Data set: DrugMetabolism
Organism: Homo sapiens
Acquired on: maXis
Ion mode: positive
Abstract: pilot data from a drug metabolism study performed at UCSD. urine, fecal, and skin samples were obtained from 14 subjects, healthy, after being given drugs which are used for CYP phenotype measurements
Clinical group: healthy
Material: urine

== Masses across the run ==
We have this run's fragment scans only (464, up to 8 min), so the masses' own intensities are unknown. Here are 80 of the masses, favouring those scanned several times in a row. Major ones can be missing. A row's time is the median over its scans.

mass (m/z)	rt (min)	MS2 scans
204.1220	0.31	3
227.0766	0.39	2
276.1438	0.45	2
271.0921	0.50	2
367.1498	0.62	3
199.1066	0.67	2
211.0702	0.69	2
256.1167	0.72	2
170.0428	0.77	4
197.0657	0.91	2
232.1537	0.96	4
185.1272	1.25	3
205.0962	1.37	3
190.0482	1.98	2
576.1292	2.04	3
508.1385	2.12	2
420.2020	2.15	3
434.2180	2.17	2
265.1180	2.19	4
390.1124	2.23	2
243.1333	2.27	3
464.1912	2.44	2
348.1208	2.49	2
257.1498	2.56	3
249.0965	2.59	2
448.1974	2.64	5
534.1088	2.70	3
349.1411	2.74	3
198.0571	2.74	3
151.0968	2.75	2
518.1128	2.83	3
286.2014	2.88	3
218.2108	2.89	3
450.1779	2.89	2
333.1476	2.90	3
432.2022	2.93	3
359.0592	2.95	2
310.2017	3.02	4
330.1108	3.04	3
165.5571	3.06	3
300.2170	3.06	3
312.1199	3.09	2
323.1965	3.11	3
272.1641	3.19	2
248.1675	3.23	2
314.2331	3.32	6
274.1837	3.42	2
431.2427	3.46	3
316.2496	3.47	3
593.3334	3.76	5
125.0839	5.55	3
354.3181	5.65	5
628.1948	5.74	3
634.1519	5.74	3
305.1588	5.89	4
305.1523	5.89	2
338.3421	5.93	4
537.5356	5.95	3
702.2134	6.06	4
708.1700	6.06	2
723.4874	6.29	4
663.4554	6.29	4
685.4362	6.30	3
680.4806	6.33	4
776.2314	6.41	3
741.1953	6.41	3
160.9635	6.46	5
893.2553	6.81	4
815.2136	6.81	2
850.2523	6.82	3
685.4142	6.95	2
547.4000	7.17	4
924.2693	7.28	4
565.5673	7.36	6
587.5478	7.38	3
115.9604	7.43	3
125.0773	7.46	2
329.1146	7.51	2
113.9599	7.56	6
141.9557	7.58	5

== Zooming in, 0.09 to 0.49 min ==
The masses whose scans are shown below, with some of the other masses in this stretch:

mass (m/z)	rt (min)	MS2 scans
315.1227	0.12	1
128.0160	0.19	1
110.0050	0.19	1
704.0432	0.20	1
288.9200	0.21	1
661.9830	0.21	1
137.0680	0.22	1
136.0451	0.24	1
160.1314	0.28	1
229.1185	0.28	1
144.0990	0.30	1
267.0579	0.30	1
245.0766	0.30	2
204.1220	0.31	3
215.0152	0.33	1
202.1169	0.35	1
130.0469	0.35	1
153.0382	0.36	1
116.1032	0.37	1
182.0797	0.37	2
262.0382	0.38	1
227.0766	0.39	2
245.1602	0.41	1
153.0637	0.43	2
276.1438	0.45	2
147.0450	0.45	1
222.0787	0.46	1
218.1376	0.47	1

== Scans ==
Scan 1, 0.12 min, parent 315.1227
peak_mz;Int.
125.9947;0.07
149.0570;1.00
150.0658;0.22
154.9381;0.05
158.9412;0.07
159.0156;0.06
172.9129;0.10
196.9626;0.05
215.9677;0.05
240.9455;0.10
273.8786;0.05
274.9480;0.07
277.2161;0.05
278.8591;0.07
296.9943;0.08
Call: Best ion formula, uncertain: C18H19O5+. A better scan would help confirm this. Some main peaks are unassigned, so the spectrum may be mixed.

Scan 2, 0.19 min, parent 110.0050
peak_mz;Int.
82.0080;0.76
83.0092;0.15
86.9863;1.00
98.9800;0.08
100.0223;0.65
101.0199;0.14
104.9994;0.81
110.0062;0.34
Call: Best ion formula, uncertain: C5H4NS+. This ion alone may not settle the call. Some main peaks are unassigned, so the spectrum may be mixed.

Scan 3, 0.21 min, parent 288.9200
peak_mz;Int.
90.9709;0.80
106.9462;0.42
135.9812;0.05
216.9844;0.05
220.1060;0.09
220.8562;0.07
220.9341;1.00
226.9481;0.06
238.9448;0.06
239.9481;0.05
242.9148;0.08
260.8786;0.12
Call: Likely inorganic or metal-containing ion. A better scan would help confirm this. Estimated probability 0.74.

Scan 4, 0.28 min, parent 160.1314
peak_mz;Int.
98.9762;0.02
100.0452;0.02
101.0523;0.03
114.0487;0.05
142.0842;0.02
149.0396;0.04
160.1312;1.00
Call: Best ion formula, uncertain: C8H18NO2+. A better scan would help confirm this.

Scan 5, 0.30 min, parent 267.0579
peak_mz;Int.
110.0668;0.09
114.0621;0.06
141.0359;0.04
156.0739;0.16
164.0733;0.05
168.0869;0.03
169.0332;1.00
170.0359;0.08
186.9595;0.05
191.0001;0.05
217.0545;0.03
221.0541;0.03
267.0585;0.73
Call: Likely Pseudouridine, O=c1[nH]cc(C2OC(CO)C(O)C2O)c(=O)[nH]1 (C9H12N2O6, [M+Na]+). This ion alone may not settle the call. Estimated probability 0.81.

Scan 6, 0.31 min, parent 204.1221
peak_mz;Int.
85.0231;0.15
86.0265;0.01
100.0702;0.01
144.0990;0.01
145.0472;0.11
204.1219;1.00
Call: Composition C9H18NO4+; not identified further.

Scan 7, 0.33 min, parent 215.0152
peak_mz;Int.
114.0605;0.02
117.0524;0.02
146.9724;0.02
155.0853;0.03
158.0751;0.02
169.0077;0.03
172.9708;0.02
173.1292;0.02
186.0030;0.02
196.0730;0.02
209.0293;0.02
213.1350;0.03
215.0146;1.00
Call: Composition C6H8NaO7+; not identified further. This ion alone may not settle the call.

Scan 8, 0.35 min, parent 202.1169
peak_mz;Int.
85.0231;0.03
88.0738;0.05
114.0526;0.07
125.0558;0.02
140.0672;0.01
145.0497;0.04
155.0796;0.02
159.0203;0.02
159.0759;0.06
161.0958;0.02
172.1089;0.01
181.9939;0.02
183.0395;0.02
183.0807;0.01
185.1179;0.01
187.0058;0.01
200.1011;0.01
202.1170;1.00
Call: Low-mass fragments fit 88.0738 C4H10NO+.

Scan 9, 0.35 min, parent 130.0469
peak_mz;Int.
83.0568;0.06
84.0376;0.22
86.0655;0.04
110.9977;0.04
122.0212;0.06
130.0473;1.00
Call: Composition C3H9NNaO3+; not identified further. A better scan would help confirm this.

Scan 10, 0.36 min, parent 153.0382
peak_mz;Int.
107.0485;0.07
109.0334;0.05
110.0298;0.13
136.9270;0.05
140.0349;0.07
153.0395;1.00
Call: Best ion formula, uncertain: C4H9O6+. This ion alone may not settle the call.

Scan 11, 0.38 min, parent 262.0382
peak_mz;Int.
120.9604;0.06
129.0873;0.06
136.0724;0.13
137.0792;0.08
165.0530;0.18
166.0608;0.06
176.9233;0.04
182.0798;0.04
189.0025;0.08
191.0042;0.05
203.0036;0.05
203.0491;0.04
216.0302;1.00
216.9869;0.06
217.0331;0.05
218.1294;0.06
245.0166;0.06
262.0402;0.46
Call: C9H12NO6S+; most likely C9H11NO6S as [M+H]+. No structure assigned. Estimated probability 0.83. Likely class: Carboxylic acids and derivatives. A better scan would help confirm this.
Possible structures for C9H11NO6S [M+H]+ (probability):
tyrosine O-sulfate, NC(Cc1ccc(OS(=O)(=O)O)cc1)C(=O)O, p=0.31
2-amino-3-(2-sulfooxyphenyl)propanoic acid, NC(Cc1ccccc1OS(=O)(=O)O)C(=O)O, p=0.05
not listed, p=0.64
Peaks:
165.0530: C9H9O3+
182.0798: C9H12NO3+
216.0302: C8H10NO4S+

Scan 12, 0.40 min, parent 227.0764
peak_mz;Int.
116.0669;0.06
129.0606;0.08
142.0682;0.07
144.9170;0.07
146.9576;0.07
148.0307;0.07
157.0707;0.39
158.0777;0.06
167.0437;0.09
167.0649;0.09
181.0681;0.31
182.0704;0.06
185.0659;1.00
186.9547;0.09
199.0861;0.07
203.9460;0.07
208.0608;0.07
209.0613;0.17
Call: C8H11N4O4+; most likely C8H10N4O4 as [M+H]+. No structure assigned. A better scan would help confirm this. Estimated probability 0.82.
Possible structures for C8H10N4O4 [M+H]+ (probability):
5-Acetylamino-6-formylamino-3-methyluracil, CC(=O)Nc1c(NC=O)[nH]c(=O)n(C)c1=O, p=0.37
not listed, p=0.63
Peaks:
157.0707: C5H9N4O2+
167.0437: C7H7N2O3+
185.0659: C6H9N4O3+

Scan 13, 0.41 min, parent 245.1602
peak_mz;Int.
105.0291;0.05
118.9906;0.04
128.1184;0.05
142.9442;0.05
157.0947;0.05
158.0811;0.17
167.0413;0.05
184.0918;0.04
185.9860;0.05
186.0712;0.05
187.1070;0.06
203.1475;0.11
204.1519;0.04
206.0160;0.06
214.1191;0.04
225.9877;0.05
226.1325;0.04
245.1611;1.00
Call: Losses from the precursor: CH5N to 214.1191, C2H2O to 203.1475.

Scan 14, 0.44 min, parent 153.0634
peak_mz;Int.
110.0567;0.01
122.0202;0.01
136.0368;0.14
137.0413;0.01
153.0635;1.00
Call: Best ion formula, uncertain: C5H10N2NaO2+. A better scan would help confirm this. Estimated probability 0.78.
Peaks:
110.0567: C4H9NNaO+
122.0202: C4H5NNaO2+
136.0368: C5H7NNaO2+
153.0635: C5H10N2NaO2+ (precursor)

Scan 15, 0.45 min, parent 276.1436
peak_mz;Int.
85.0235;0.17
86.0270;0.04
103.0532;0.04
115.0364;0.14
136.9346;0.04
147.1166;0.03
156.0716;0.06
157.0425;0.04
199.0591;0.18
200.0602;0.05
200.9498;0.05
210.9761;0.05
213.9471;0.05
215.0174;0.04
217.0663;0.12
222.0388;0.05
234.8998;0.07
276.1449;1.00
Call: Best ion formula, uncertain: C12H22NO6+. A better scan would help confirm this.

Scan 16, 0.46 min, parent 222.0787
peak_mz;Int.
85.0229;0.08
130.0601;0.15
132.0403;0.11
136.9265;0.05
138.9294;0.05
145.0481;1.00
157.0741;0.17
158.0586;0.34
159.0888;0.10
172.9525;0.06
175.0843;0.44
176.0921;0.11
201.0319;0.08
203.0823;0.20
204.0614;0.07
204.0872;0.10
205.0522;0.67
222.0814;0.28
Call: Formula candidates: C8H16NO4S+, score 0.76. If right, neutral C8H15NO4S, [M+H]+. Under C8H16NO4S+: assigned ions: 205.0522 C8H13O4S+, 176.0921 C7H14NO4+, 145.0481 C6H9O4+. Losses from the precursor: NH3 to 205.0522.

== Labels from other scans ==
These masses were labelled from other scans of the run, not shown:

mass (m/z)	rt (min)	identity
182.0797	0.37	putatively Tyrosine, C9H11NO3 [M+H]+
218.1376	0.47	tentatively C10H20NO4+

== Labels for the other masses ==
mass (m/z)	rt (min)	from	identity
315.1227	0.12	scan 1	tentatively C18H19O5+ (the spectrum may be mixed)
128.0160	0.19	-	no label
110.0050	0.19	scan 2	tentatively C5H4NS+ (the spectrum may be mixed)
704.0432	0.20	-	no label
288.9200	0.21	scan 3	probably an inorganic or metal-containing ion
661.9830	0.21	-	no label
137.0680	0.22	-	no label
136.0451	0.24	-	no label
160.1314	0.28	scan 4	tentatively C8H18NO2+
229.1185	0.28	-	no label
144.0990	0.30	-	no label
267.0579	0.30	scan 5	likely Pseudouridine, C9H12N2O6 [M+Na]+
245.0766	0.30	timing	probably [M+H]+ of the molecule that gives 267.0579 (likely Pseudouridine)
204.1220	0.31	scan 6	probably C9H18NO4+
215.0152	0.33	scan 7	probably C6H8NaO7+
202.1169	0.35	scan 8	no label
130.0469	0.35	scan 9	probably C3H9NNaO3+
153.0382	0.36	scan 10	tentatively C4H9O6+
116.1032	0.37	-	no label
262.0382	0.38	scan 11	probably C9H11NO6S [M+H]+
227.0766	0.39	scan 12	probably C8H10N4O4 [M+H]+
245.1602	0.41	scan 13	no label
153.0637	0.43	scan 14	tentatively C5H10N2NaO2+
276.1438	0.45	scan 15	tentatively C12H22NO6+
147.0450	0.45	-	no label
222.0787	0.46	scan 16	no label

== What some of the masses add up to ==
- At 0.30 min, 2 masses probably come from one molecule, likely Pseudouridine (C9H12N2O6): 267.0579 [M+Na]+ and 245.0766 [M+H]+.